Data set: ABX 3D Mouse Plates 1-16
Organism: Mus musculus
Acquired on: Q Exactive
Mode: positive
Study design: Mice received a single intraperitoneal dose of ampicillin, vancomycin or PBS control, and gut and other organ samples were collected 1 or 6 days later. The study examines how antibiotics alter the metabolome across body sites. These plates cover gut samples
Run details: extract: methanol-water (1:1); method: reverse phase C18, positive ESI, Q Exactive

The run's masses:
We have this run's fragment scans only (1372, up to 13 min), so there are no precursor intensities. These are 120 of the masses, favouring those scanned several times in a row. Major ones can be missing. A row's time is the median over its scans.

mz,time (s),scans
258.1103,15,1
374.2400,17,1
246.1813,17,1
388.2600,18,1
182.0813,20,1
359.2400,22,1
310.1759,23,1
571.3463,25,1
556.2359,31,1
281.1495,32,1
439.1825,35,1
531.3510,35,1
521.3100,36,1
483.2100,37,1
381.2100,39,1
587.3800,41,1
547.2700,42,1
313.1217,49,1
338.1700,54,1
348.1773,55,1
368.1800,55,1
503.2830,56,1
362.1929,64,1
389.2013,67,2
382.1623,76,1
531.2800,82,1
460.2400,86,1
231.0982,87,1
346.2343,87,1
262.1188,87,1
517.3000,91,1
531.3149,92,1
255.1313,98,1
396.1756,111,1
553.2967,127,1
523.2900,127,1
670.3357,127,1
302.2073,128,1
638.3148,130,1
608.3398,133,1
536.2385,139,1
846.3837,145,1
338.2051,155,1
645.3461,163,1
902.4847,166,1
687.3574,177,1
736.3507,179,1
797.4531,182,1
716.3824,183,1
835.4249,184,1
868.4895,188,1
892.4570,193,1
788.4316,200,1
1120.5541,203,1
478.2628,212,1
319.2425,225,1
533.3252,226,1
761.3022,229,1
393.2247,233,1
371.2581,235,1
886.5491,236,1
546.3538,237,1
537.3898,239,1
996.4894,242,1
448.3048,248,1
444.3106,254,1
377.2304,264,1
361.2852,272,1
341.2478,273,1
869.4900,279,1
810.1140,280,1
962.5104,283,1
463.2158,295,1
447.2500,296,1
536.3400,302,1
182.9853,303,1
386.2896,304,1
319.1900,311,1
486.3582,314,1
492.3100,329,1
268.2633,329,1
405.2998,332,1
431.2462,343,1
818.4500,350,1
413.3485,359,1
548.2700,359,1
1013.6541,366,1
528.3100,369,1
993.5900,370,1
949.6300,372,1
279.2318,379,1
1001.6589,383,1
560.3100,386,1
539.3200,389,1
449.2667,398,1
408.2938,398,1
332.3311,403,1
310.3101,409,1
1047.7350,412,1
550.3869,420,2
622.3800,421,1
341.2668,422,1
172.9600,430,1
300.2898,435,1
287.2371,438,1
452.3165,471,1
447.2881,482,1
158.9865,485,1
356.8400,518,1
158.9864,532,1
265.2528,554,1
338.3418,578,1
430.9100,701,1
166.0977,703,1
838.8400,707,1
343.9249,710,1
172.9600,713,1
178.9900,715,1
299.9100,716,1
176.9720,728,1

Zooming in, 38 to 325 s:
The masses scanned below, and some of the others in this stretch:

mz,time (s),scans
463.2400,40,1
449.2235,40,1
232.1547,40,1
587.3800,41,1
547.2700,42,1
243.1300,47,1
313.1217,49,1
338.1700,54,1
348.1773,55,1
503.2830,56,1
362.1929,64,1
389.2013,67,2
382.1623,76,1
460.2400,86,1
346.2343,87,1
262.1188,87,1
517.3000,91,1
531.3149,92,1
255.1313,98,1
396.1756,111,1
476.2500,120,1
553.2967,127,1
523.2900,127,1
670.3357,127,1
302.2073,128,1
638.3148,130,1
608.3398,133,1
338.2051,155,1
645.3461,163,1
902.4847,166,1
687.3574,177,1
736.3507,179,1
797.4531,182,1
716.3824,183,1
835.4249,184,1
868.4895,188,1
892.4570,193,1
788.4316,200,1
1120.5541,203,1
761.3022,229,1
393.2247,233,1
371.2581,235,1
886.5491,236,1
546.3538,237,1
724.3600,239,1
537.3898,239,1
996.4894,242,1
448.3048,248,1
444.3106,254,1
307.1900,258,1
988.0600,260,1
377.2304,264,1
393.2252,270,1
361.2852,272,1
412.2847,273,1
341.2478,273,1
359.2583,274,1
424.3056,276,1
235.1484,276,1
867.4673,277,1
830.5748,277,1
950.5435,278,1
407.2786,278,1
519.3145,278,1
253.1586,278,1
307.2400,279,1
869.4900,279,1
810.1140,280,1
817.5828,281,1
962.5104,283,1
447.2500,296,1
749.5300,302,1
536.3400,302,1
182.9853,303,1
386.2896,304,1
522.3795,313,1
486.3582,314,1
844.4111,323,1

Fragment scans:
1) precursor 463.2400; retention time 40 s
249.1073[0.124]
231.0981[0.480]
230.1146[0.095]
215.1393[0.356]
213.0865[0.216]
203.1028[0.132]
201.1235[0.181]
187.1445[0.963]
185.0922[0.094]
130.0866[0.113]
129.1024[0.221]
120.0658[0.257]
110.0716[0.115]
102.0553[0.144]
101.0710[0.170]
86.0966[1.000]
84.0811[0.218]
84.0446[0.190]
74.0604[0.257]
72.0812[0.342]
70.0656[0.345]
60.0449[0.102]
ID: Ion formula C19H35N4O9+; adduct and structure open. Class: Polypeptides.
Fragment ions:
- m/z 231.0981 C9H15N2O5+
- m/z 230.1146 C9H16N3O4+
- m/z 215.1393 C10H19N2O3+
- m/z 213.0865 C9H13N2O4+
- m/z 203.1028 C8H15N2O4+
- m/z 201.1235 C9H17N2O3+
- m/z 187.1445 C9H19N2O2+
- m/z 185.0922 C8H13N2O3+
- m/z 130.0866 C6H12NO2+
- m/z 120.0658 C4H10NO3+
- m/z 110.0716 C5H8N3+
- m/z 102.0553 C4H8NO2+
- m/z 101.0710 C4H9N2O+
- m/z 86.0966 C5H12N+
- m/z 84.0811 C5H10N+
- m/z 84.0446 C4H6NO+
- m/z 74.0604 C3H8NO+
- m/z 72.0812 C4H10N+
- m/z 70.0656 C4H8N+
- m/z 60.0449 C2H6NO+

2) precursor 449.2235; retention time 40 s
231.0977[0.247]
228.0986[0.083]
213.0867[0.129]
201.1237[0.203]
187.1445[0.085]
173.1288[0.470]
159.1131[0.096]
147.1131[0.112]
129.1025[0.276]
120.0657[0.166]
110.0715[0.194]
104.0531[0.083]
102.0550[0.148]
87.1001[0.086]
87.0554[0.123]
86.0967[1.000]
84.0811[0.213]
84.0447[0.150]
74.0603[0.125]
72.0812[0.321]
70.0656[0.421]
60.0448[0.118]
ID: Likely formula C18H32N4O9 ([M+H]+, ion C18H33N4O9+).
Fragment ions:
- m/z 231.0977 C9H15N2O5+
- m/z 228.0986 C9H14N3O4+
- m/z 213.0867 C9H13N2O4+
- m/z 201.1237 C9H17N2O3+
- m/z 187.1445 C9H19N2O2+
- m/z 173.1288 C8H17N2O2+
- m/z 159.1131 C7H15N2O2+
- m/z 147.1131 C6H15N2O2+
- m/z 120.0657 C4H10NO3+
- m/z 110.0715 C5H8N3+
- m/z 102.0550 C4H8NO2+
- m/z 87.0554 C3H7N2O+
- m/z 86.0967 C5H12N+
- m/z 84.0811 C5H10N+
- m/z 84.0447 C4H6NO+
- m/z 74.0603 C3H8NO+
- m/z 72.0812 C4H10N+
- m/z 70.0656 C4H8N+
- m/z 60.0448 C2H6NO+

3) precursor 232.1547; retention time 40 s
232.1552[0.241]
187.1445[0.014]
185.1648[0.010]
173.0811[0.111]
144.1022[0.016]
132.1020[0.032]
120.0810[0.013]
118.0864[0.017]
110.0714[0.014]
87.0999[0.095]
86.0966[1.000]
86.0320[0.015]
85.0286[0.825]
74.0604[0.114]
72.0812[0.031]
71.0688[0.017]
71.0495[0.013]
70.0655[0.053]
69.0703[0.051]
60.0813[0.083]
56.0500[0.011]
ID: CAR 4:0, C11H21NO4, [M+H]+; acylcarnitine by its class-specific fragments.
Fragment ions:
- m/z 232.1552 precursor
- m/z 173.0811 C8H13O4+ (C3H9N lost)
- m/z 86.0966 C5H12N+
- m/z 85.0286 C4H5O2+
- m/z 74.0604 C3H8NO+
- m/z 70.0655 C4H8N+
- m/z 69.0703 C5H9+
- m/z 60.0813 C3H10N+

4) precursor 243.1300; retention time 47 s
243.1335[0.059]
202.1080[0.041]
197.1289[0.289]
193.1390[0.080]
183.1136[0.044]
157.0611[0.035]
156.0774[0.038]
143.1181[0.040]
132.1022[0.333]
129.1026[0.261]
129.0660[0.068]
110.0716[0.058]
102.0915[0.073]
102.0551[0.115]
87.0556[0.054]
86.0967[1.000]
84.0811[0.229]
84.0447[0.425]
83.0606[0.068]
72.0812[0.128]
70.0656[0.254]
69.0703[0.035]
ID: Low-mass fragments fit 132.1022 C6H14NO2+, 102.0915 C5H12NO+, 102.0551 C4H8NO2+, 87.0556 C3H7N2O+, 86.0967 C5H12N+, 84.0811 C5H10N+, 72.0812 C4H10N+. Possible markers: 86.0967 (leucine or isoleucine immonium), 84.0811 (lysine or pipecolate immonium).

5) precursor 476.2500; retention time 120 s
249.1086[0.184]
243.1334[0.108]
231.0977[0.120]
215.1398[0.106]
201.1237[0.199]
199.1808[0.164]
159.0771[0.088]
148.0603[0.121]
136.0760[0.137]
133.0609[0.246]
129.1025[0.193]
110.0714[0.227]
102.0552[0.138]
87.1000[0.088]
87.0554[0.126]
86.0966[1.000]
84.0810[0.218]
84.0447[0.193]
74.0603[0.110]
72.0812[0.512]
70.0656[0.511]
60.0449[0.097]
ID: Ion formula probably C23H34N5O6+. This spectrum alone may not be enough to confirm it.
Ranked candidates for C23H33N5O6 [M+H]+:
- 40% CC(C)C(NC(=O)CNC(=O)C1CCCN1C(=O)C(N)Cc1ccccc1)C(=O)NCC(=O)O
- 60% none of these
Fragment ions:
- m/z 249.1086 C9H17N2O6+
- m/z 231.0977 C9H15N2O5+
- m/z 215.1398 C10H19N2O3+
- m/z 201.1237 C9H17N2O3+
- m/z 199.1808 C11H23N2O+
- m/z 159.0771 C6H11N2O3+
- m/z 148.0603 C5H10NO4+
- m/z 136.0760 C8H10NO+
- m/z 133.0609 C4H9N2O3+
- m/z 110.0714 C5H8N3+
- m/z 102.0552 C4H8NO2+
- m/z 87.0554 C3H7N2O+
- m/z 86.0966 C5H12N+
- m/z 84.0810 C5H10N+
- m/z 84.0447 C4H6NO+
- m/z 74.0603 C3H8NO+
- m/z 72.0812 C4H10N+
- m/z 70.0656 C4H8N+
- m/z 60.0449 C2H6NO+

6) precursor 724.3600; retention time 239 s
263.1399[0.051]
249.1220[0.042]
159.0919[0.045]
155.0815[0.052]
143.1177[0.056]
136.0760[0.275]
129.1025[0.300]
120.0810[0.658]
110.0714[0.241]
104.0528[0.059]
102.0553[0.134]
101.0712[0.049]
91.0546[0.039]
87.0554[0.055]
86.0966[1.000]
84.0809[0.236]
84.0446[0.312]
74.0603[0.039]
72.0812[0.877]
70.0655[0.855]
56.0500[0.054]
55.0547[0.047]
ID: Tentative formulas, best first: C42H50N3O8+ 0.09. Low-mass fragments fit 136.0760 C8H10NO+, 120.0810 C8H10N+, 110.0714 C5H8N3+, 102.0553 C4H8NO2+, 87.0554 C3H7N2O+, 86.0966 C5H12N+, 84.0809 C5H10N+, 84.0446 C4H6NO+, 72.0812 C4H10N+, 70.0655 C4H8N+, 56.0500 C3H6N+. Possible markers: 136.0760 (tyrosine immonium), 120.0810 (phenylalanine immonium), 110.0714 (histidine immonium).

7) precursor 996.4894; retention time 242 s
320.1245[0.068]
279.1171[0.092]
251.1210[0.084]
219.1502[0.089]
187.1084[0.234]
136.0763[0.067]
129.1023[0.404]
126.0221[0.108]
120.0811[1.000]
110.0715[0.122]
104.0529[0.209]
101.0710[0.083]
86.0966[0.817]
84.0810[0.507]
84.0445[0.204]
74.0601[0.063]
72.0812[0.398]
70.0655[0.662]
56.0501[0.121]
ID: Low-mass fragments fit 136.0763 C8H10NO+, 120.0811 C8H10N+, 110.0715 C5H8N3+, 101.0710 C4H9N2O+, 86.0966 C5H12N+, 84.0810 C5H10N+, 84.0445 C4H6NO+, 74.0601 C3H8NO+, 72.0812 C4H10N+, 70.0655 C4H8N+, 56.0501 C3H6N+. Possible markers: 120.0811 (phenylalanine immonium), 86.0966 (leucine or isoleucine immonium), 84.0810 (lysine or pipecolate immonium).

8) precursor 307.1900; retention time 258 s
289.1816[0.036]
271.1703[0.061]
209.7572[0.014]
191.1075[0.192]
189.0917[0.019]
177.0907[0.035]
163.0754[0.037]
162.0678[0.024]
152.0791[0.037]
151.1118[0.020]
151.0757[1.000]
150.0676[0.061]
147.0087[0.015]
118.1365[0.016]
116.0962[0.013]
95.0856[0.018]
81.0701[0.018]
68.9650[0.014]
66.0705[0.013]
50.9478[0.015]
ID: Ion formula C18H27O4+; adduct and structure open.
Fragment ions:
- m/z 271.1703 C18H23O2+ (2 H2O lost)
- m/z 191.1075 C12H15O2+
- m/z 151.0757 C9H11O2+

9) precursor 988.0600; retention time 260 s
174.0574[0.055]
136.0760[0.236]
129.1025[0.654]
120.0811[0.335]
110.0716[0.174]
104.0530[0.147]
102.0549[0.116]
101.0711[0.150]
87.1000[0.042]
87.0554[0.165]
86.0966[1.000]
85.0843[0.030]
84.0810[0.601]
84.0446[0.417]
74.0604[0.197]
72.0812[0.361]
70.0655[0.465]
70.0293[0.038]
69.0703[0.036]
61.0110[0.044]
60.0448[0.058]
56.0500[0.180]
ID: Low-mass fragments fit 136.0760 C8H10NO+, 120.0811 C8H10N+, 110.0716 C5H8N3+, 102.0549 C4H8NO2+, 101.0711 C4H9N2O+, 87.0554 C3H7N2O+, 86.0966 C5H12N+, 84.0810 C5H10N+, 84.0446 C4H6NO+, 74.0604 C3H8NO+, 72.0812 C4H10N+, 70.0655 C4H8N+, 60.0448 C2H6NO+, 56.0500 C3H6N+. Possible markers: 136.0760 (tyrosine immonium), 120.0811 (phenylalanine immonium), 110.0716 (histidine immonium).

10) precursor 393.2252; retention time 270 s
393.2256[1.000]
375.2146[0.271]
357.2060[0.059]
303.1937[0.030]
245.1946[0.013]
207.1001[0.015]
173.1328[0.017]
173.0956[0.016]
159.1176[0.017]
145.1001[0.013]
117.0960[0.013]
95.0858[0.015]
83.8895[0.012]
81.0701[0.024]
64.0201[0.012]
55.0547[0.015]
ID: Tentatively TXB2, CCCCCC(O)C=CC1OC(O)CC(O)C1CC=CCCCC(=O)O or a related isomer (C20H34O6, [M+Na]+). Class: Fatty Acyls.
Ranked candidates for C20H34O6 [M+Na]+:
- 50% TXB2, CCCCCC(O)C=CC1OC(O)CC(O)C1CC=CCCCC(=O)O
- 8% 6-keto-PGF1a, CCCCCC(O)C=CC1C(O)CC(O)C1CC(=O)CCCCC(=O)O
- 42% none of these
Fragment ions:
- m/z 393.2256 precursor
- m/z 375.2146 C20H32NaO5+ (H2O lost)
- m/z 303.1937 C17H28NaO3+ (C3H6O3 lost)
- m/z 207.1001 C10H16NaO3+
- m/z 173.1328 C13H17+
- m/z 173.0956 C12H13O+
- m/z 159.1176 C12H15+
- m/z 95.0858 C7H11+
- m/z 81.0701 C6H9+
- m/z 55.0547 C4H7+

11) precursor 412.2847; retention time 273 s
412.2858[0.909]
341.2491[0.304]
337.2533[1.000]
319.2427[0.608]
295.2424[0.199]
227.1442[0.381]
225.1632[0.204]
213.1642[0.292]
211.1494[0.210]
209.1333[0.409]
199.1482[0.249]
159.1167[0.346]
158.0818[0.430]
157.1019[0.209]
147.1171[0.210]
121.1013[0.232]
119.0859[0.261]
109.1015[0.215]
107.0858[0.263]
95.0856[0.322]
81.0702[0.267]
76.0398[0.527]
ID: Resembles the [M+H-2H2O]+ spectrum of glycodeoxycholic acid (CC(CCC(=O)NCC(=O)O)C1CCC2C3CCC4CC(O)CCC4(C)C3CC(O)C12C, m/z 414.3003); the precursor differs by -H2. That gives C26H38NO3+. The link is tentative.
Fragment ions:
- m/z 412.2858 precursor
- m/z 337.2533 C24H33O+ (C2H5NO2 lost)
- m/z 319.2427 C24H31+ (C2H7NO3 lost)
- m/z 227.1442 C16H19O+
- m/z 225.1632 C17H21+
- m/z 213.1642 C16H21+
- m/z 211.1494 C16H19+
- m/z 209.1333 C16H17+
- m/z 199.1482 C15H19+
- m/z 159.1167 C12H15+
- m/z 158.0818 C7H12NO3+
- m/z 157.1019 C12H13+
- m/z 147.1171 C11H15+
- m/z 121.1013 C9H13+
- m/z 119.0859 C9H11+
- m/z 109.1015 C8H13+
- m/z 107.0858 C8H11+
- m/z 95.0856 C7H11+
- m/z 81.0702 C6H9+
- m/z 76.0398 C2H6NO2+

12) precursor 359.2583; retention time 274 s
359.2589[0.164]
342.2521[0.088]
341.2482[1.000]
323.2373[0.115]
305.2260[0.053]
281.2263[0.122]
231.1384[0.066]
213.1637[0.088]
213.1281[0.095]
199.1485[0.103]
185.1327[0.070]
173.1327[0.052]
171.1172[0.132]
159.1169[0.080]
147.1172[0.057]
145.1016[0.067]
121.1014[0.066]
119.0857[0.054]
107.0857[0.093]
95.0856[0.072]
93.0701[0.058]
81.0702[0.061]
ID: [M+H-2H2O]+ of C23H38O5; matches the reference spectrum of CC(CC(=O)O)C1CCC2C3C(O)CC4CC(O)CCC4(C)C3CC(O)C12C.
Fragment ions:
- m/z 359.2589 precursor
- m/z 341.2482 C23H33O2+ (H2O lost)
- m/z 323.2373 C23H31O+ (2 H2O lost)
- m/z 305.2260 C23H29+ (3 H2O lost)
- m/z 281.2263 C21H29+ (C2H6O3 lost)
- m/z 231.1384 C15H19O2+
- m/z 213.1637 C16H21+
- m/z 213.1281 C15H17O+
- m/z 199.1485 C15H19+
- m/z 185.1327 C14H17+
- m/z 173.1327 C13H17+
- m/z 171.1172 C13H15+
- m/z 159.1169 C12H15+
- m/z 147.1172 C11H15+
- m/z 145.1016 C11H13+
- m/z 121.1014 C9H13+
- m/z 119.0857 C9H11+
- m/z 107.0857 C8H11+

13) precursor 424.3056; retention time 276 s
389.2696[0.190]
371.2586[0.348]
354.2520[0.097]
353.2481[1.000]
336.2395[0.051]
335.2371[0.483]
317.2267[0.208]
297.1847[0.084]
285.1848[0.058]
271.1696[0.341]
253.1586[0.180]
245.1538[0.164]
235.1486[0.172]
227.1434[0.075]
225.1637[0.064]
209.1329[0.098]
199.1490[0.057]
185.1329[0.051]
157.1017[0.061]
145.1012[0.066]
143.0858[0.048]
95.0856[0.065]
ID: [M+NH4]+ of C24H38O5; best candidate, uncertain: 7-Ketodeoxycholic acid, CC(CCC(=O)O)C1CCC2C3C(=O)CC4CC(O)CCC4(C)C3CC(O)C12C. Class: Steroids and steroid derivatives.
Ranked candidates for C24H38O5 [M+NH4]+:
- 67% 7-Ketodeoxycholic acid, CC(CCC(=O)O)C1CCC2C3C(=O)CC4CC(O)CCC4(C)C3CC(O)C12C
- 33% none of these
Fragment ions:
- m/z 389.2696 C24H37O4+ (H2O + NH3 lost)
- m/z 371.2586 C24H35O3+ (2 H2O + NH3 lost)
- m/z 353.2481 C24H33O2+
- m/z 335.2371 C24H31O+
- m/z 227.1434 C16H19O+
- m/z 225.1637 C17H21+
- m/z 209.1329 C16H17+
- m/z 199.1490 C15H19+
- m/z 185.1329 C14H17+
- m/z 157.1017 C12H13+
- m/z 145.1012 C11H13+
- m/z 143.0858 C11H11+
- m/z 95.0856 C7H11+

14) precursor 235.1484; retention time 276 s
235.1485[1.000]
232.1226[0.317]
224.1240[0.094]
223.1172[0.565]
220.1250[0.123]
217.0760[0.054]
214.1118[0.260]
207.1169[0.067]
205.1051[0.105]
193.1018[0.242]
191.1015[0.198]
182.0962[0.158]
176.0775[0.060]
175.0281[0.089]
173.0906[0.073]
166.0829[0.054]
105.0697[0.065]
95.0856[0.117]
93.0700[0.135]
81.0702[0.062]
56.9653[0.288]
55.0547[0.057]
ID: Mass differences fit C2H4 to 207.1169, C3H6 to 193.1018. Low-mass fragments fit 105.0697 C8H9+, 55.0547 C4H7+.

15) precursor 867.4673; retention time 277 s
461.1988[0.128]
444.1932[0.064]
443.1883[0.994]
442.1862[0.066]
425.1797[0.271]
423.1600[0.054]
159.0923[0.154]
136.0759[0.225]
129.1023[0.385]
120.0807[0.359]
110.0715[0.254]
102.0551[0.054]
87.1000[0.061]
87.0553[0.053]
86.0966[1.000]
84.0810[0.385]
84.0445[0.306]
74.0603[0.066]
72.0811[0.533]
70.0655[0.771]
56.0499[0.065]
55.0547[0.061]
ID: Low-mass fragments fit 159.0923 C10H11N2+, 136.0759 C8H10NO+, 120.0807 C8H10N+, 110.0715 C5H8N3+, 102.0551 C4H8NO2+, 87.0553 C3H7N2O+, 86.0966 C5H12N+, 84.0810 C5H10N+, 84.0445 C4H6NO+, 74.0603 C3H8NO+, 72.0811 C4H10N+, 70.0655 C4H8N+, 56.0499 C3H6N+, 55.0547 C4H7+. Possible markers: 159.0923 (tryptophan immonium), 136.0759 (tyrosine immonium), 120.0807 (phenylalanine immonium).

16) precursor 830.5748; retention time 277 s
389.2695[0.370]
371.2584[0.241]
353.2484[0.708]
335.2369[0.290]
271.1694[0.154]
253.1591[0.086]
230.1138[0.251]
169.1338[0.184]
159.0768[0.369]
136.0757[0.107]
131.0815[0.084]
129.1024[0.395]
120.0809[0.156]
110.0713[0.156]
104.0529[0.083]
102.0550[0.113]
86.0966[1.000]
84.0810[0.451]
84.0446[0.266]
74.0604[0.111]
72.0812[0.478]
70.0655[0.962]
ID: Appears at about the same time as scan 13, and together they fit one molecule, C24H38O5, as [M+NH4]+ there and [2M+NH4]+ here. [2M+NH4]+ of C24H38O5; best candidate, uncertain: 7-Ketodeoxycholic acid, CC(CCC(=O)O)C1CCC2C3C(=O)CC4CC(O)CCC4(C)C3CC(O)C12C. Class: Steroids and steroid derivatives. This ion alone may not settle the call.
Fragment ions:
- m/z 389.2695 C24H37O4+
- m/z 371.2584 C24H35O3+
- m/z 353.2484 C24H33O2+
- m/z 335.2369 C24H31O+
- m/z 271.1694 C18H23O2+
- m/z 253.1591 C18H21O+
- m/z 136.0757 C8H10NO+
- m/z 120.0809 C8H10N+
- m/z 102.0550 C4H8NO2+
- m/z 86.0966 C5H12N+
- m/z 84.0810 C5H10N+
- m/z 84.0446 C4H6NO+
- m/z 74.0604 C3H8NO+
- m/z 72.0812 C4H10N+
- m/z 70.0655 C4H8N+

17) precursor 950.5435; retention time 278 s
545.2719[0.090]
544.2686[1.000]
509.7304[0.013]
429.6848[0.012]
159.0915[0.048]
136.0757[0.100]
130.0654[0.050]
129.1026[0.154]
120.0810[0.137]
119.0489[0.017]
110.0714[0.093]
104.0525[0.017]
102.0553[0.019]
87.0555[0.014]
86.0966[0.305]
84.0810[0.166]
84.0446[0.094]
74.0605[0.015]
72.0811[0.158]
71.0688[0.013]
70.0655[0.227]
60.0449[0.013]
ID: Low-mass fragments fit 120.0810 C8H10N+, 110.0714 C5H8N3+, 86.0966 C5H12N+, 84.0810 C5H10N+, 84.0446 C4H6NO+, 72.0811 C4H10N+, 70.0655 C4H8N+. Possible markers: 86.0966 (leucine or isoleucine immonium), 84.0810 (lysine or pipecolate immonium), 70.0655 (proline immonium).

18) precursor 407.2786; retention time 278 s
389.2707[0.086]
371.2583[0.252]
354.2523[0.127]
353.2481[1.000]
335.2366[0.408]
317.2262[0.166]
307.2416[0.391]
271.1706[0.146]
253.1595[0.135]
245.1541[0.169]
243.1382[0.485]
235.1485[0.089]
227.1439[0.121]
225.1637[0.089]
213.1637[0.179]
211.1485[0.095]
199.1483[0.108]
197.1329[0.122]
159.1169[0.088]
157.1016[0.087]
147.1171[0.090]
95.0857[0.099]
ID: Comes out with scan 13, and together they fit one molecule, C24H38O5, as [M+NH4]+ there and [M+H]+ here. Going by this scan only: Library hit: 3-alpha-7-beta-12-keto; C24H38O5; [M+H]+; CC(CCC(=O)O)C1CCC2C3C(O)CC4CC(O)CCC4(C)C3CC(=O)C12C. Belongs to Lipids and lipid-like molecules > Steroids and steroid derivatives.
Fragment ions:
- m/z 389.2707 C24H37O4+ (H2O lost)
- m/z 371.2583 C24H35O3+ (2 H2O lost)
- m/z 353.2481 C24H33O2+ (3 H2O lost)
- m/z 335.2366 C24H31O+
- m/z 317.2262 C24H29+
- m/z 307.2416 C23H31+
- m/z 245.1541 C16H21O2+
- m/z 213.1637 C16H21+
- m/z 211.1485 C16H19+
- m/z 199.1483 C15H19+
- m/z 197.1329 C15H17+
- m/z 159.1169 C12H15+
- m/z 157.1016 C12H13+
- m/z 147.1171 C11H15+
- m/z 95.0857 C7H11+

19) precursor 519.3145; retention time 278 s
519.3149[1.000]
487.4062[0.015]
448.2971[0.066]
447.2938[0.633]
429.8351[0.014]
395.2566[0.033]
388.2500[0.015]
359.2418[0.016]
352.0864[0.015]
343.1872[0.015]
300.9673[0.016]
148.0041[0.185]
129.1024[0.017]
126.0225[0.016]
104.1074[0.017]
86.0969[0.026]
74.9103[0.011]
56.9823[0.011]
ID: Likely formula C24H48O10 ([M+Na]+, ion C24H48NaO10+). This ion alone may not settle the call.
Fragment ions:
- m/z 519.3149 precursor
- m/z 447.2938 C21H44NaO8+ (C3H4O2 lost)

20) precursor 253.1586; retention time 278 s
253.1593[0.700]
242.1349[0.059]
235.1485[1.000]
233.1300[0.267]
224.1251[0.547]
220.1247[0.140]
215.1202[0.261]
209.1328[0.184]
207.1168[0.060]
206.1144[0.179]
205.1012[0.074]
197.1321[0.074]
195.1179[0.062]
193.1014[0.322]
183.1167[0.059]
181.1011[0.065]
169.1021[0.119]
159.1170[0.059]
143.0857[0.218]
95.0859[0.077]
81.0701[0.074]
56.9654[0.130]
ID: Ion formula C18H21O+; adduct and structure open.
Ranked candidates:
- 5% 3beta-Hydroxy-5,7,9-estratrien-17-one, CC12CCc3c(ccc4c3CCC(O)C4)C1CCC2=O as [M+H-H2O]+
- 5% CC12CCc3c(ccc4c3CC=CC4)C1CCC2=O as [M+H]+ (in silico)
- 90% none of these
Fragment ions:
- m/z 253.1593 precursor
- m/z 235.1485 C18H19+ (H2O lost)
- m/z 220.1247 C17H16+•
- m/z 209.1328 C16H17+ (C2H4O lost)
- m/z 205.1012 C16H13+
- m/z 197.1321 C15H17+ (C3H4O lost)
- m/z 195.1179 C15H15+ (C3H6O lost)
- m/z 193.1014 C15H13+ (C3H8O lost)
- m/z 183.1167 C14H15+ (C4H6O lost)
- m/z 181.1011 C14H13+ (C4H8O lost)
- m/z 169.1021 C13H13+ (C5H8O lost)
- m/z 159.1170 C12H15+ (C6H6O lost)
- m/z 143.0857 C11H11+
- m/z 95.0859 C7H11+
- m/z 81.0701 C6H9+

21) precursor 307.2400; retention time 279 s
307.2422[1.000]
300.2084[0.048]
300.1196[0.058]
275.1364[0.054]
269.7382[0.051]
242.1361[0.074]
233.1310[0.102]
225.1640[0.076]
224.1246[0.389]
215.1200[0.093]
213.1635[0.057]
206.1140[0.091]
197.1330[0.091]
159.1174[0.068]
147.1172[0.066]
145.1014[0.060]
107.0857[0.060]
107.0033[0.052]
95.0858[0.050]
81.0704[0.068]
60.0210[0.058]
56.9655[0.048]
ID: Low-mass fragments fit 159.1174 C12H15+, 147.1172 C11H15+, 145.1014 C11H13+, 107.0857 C8H11+, 95.0858 C7H11+, 81.0704 C6H9+.

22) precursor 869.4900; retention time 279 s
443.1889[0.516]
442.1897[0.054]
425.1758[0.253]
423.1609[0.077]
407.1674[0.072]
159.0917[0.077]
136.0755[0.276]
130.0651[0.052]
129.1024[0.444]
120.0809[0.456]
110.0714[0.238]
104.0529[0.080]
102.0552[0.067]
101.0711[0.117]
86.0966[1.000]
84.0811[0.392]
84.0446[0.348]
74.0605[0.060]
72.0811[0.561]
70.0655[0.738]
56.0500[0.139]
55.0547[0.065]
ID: Low-mass fragments fit 159.0917 C10H11N2+, 130.0651 C9H8N+, 120.0809 C8H10N+, 110.0714 C5H8N3+, 102.0552 C4H8NO2+, 101.0711 C4H9N2O+, 86.0966 C5H12N+, 84.0811 C5H10N+, 84.0446 C4H6NO+, 74.0605 C3H8NO+, 72.0811 C4H10N+, 70.0655 C4H8N+, 56.0500 C3H6N+, 55.0547 C4H7+. Possible markers: 120.0809 (phenylalanine immonium), 110.0714 (histidine immonium), 86.0966 (leucine or isoleucine immonium).

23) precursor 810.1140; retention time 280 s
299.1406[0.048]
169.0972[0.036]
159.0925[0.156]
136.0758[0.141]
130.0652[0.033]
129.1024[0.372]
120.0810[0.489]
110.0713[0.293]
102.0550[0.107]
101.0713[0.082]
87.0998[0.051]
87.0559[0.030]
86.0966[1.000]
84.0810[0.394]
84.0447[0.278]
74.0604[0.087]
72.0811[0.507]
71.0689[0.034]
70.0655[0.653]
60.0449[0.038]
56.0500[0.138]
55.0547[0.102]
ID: Low-mass fragments fit 159.0925 C10H11N2+, 136.0758 C8H10NO+, 120.0810 C8H10N+, 110.0713 C5H8N3+, 102.0550 C4H8NO2+, 101.0713 C4H9N2O+, 86.0966 C5H12N+, 84.0810 C5H10N+, 84.0447 C4H6NO+, 74.0604 C3H8NO+, 72.0811 C4H10N+, 70.0655 C4H8N+, 56.0500 C3H6N+, 55.0547 C4H7+. Possible markers: 159.0925 (tryptophan immonium), 120.0810 (phenylalanine immonium), 110.0713 (histidine immonium).

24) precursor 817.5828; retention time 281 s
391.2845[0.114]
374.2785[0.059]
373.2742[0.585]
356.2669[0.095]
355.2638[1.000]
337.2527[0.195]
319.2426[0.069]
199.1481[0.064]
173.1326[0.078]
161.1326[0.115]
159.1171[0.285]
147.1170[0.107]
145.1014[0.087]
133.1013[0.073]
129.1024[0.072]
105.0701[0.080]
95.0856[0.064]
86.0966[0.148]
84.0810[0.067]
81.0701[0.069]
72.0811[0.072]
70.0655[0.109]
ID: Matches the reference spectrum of Muricholic acid. Formula C24H40O5, ion [2M+H]+, structure C1(O)C(O)C2CC(O)CCC2(C)C2CCC3(C)C(C(C)CCC(=O)O)CCC3C12. (Steroids and steroid derivatives).
Fragment ions:
- m/z 391.2845 C24H39O4+
- m/z 373.2742 C24H37O3+
- m/z 355.2638 C24H35O2+
- m/z 337.2527 C24H33O+
- m/z 319.2426 C24H31+
- m/z 199.1481 C15H19+
- m/z 173.1326 C13H17+
- m/z 161.1326 C12H17+
- m/z 159.1171 C12H15+
- m/z 147.1170 C11H15+
- m/z 145.1014 C11H13+
- m/z 133.1013 C10H13+
- m/z 105.0701 C8H9+
- m/z 95.0856 C7H11+
- m/z 81.0701 C6H9+

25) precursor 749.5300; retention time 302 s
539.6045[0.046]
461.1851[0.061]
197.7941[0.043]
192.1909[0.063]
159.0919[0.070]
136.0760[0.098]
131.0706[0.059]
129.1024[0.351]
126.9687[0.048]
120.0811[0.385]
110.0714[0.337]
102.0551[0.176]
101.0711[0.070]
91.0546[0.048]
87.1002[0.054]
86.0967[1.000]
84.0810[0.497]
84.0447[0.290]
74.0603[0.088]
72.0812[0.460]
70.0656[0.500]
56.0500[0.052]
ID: Low-mass fragments fit 159.0919 C10H11N2+, 136.0760 C8H10NO+, 131.0706 C6H11O3+, 120.0811 C8H10N+, 110.0714 C5H8N3+, 102.0551 C4H8NO2+, 101.0711 C4H9N2O+, 86.0967 C5H12N+, 84.0810 C5H10N+, 84.0447 C4H6NO+, 74.0603 C3H8NO+, 72.0812 C4H10N+, 70.0656 C4H8N+, 56.0500 C3H6N+. Possible markers: 120.0811 (phenylalanine immonium), 110.0714 (histidine immonium), 86.0967 (leucine or isoleucine immonium).

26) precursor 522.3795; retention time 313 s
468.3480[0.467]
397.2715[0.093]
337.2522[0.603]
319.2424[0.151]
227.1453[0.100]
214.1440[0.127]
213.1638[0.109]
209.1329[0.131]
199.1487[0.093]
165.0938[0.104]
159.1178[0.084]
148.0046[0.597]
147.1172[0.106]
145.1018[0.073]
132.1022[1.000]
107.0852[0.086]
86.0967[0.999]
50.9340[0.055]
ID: [M+H]+ of C30H51NO6: Leucocholic acid, CC(C)CC(NC(=O)CCC(C)C1CCC2C3C(O)CC4CC(O)CCC4(C)C3CC(O)C12C)C(=O)O, or an isomer much like it. Class: Steroids and steroid derivatives.
Ranked candidates for C30H51NO6 [M+H]+:
- 8% Leucocholic acid, CC(C)CC(NC(=O)CCC(C)C1CCC2C3C(O)CC4CC(O)CCC4(C)C3CC(O)C12C)C(=O)O
- 6% Ile-CA, CCC(C)C(NC(=O)CCC(C)C1CCC2C3C(O)CC4CC(O)CCC4(C)C3CC(O)C12C)C(=O)O
- 6% CC(CCC(=O)NCCCCCC(=O)O)C1CCC2C3C(O)CC4CC(O)CCC4(C)C3CC(O)C12C
- 3% CCC(C)C(NC(=O)CCC(C)C1CCC2C3CC(O)C4CC(O)CCC4(C)C3CC(O)C12C)C(=O)O
- 3% COC(=O)C(NC(=O)CCC(C)C1CCC2C3C(O)CC4CC(O)CCC4(C)C3CC(O)C12C)C(C)C
- 74% none of these
Fragment ions:
- m/z 468.3480 C30H46NO3+ (3 H2O lost)
- m/z 214.1440 C11H20NO3+
- m/z 213.1638 C16H21+
- m/z 209.1329 C16H17+
- m/z 199.1487 C15H19+
- m/z 159.1178 C12H15+
- m/z 147.1172 C11H15+
- m/z 145.1018 C11H13+
- m/z 132.1022 C6H14NO2+
- m/z 107.0852 C8H11+
- m/z 86.0967 C5H12N+

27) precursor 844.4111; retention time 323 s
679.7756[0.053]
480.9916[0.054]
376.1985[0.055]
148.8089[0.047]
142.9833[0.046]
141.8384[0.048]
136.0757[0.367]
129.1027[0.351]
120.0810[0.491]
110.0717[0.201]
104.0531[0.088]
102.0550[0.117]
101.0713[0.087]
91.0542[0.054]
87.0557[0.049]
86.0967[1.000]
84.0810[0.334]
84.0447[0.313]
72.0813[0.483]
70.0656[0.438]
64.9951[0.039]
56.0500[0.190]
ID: Low-mass fragments fit 136.0757 C8H10NO+, 120.0810 C8H10N+, 110.0717 C5H8N3+, 102.0550 C4H8NO2+, 101.0713 C4H9N2O+, 91.0542 C7H7+, 86.0967 C5H12N+, 84.0810 C5H10N+, 84.0447 C4H6NO+, 72.0813 C4H10N+, 70.0656 C4H8N+, 56.0500 C3H6N+. Possible markers: 136.0757 (tyrosine immonium), 120.0810 (phenylalanine immonium), 110.0717 (histidine immonium).

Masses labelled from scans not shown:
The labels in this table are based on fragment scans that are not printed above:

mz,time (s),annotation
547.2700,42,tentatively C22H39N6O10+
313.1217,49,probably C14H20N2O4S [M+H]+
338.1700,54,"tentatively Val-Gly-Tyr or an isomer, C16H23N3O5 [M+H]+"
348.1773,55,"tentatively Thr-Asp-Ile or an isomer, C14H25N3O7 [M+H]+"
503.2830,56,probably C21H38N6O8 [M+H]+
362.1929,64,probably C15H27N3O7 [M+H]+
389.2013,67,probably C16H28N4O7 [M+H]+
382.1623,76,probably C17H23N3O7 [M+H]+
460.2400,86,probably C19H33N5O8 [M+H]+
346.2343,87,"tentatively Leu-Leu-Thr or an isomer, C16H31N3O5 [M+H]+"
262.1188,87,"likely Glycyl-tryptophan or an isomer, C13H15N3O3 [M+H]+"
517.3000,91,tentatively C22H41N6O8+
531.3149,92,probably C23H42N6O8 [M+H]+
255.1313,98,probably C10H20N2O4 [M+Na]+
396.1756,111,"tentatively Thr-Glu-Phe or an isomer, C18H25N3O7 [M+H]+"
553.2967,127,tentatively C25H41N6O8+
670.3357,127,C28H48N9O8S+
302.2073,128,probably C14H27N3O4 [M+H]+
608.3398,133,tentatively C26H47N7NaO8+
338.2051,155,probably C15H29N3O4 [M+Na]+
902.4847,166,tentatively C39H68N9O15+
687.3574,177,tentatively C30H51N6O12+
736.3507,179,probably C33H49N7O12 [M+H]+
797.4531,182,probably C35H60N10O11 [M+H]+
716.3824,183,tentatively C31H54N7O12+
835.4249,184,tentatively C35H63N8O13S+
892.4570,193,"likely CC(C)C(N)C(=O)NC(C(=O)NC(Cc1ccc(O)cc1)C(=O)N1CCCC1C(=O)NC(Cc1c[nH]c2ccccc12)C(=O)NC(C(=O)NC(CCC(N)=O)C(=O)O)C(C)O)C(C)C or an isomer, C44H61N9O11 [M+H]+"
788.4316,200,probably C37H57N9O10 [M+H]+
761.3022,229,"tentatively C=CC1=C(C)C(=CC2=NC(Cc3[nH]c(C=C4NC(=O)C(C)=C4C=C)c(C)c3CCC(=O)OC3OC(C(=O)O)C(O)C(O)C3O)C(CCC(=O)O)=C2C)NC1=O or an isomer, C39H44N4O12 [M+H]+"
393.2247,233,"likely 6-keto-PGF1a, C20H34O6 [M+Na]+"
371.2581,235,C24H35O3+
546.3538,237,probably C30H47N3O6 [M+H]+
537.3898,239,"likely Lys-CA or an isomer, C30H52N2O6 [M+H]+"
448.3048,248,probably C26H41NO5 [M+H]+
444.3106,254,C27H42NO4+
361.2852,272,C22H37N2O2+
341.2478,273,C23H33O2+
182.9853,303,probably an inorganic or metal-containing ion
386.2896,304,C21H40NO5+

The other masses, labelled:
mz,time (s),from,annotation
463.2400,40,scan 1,C19H35N4O9+
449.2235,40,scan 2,probably C18H32N4O9 [M+H]+
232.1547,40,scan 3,"CAR 4:0, C11H21NO4 [M+H]+"
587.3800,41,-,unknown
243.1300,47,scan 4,unknown
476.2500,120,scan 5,tentatively C23H34N5O6+
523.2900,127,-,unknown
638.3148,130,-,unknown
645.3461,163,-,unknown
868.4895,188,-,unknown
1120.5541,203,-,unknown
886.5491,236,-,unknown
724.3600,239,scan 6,unknown
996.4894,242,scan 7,unknown
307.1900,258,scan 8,C18H27O4+
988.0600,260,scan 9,unknown
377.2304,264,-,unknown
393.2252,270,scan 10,"tentatively TXB2 or an isomer, C20H34O6 [M+Na]+"
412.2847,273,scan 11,C26H38NO3+
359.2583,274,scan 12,"putatively CC(CC(=O)O)C1CCC2C3C(O)CC4CC(O)CCC4(C)C3CC(O)C12C, C23H38O5 [M+H-2H2O]+"
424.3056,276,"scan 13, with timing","tentatively 7-Ketodeoxycholic acid, C24H38O5 [M+NH4]+, though it may just be [M+NH4]+ of the molecule that gives 407.2786 (putatively 3-alpha-7-beta-12-keto)"
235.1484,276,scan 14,unknown
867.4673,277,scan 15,unknown
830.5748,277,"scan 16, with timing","tentatively 7-Ketodeoxycholic acid, C24H38O5 [2M+NH4]+, though it may just be [2M+NH4]+ of the molecule that gives 407.2786 (putatively 3-alpha-7-beta-12-keto)"
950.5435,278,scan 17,unknown
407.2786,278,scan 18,"putatively 3-alpha-7-beta-12-keto, C24H38O5 [M+H]+"
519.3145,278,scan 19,probably C24H48O10 [M+Na]+
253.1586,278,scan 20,C18H21O+
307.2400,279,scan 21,unknown
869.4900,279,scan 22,unknown
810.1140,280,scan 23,unknown
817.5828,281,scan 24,"putatively Muricholic acid, C24H40O5 [2M+H]+"
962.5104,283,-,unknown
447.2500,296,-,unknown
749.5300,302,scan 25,unknown
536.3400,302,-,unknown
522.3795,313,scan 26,"Leucocholic acid or an isomer, C30H51NO6 [M+H]+"
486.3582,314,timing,probably [M+H-2H2O]+ of the molecule that gives 522.3795 (Leucocholic acid or an isomer)
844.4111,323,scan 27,unknown

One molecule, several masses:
- At 313 s, 2 masses probably come from one molecule, Leucocholic acid or an isomer (C30H51NO6): 522.3795 [M+H]+ and 486.3582 [M+H-2H2O]+.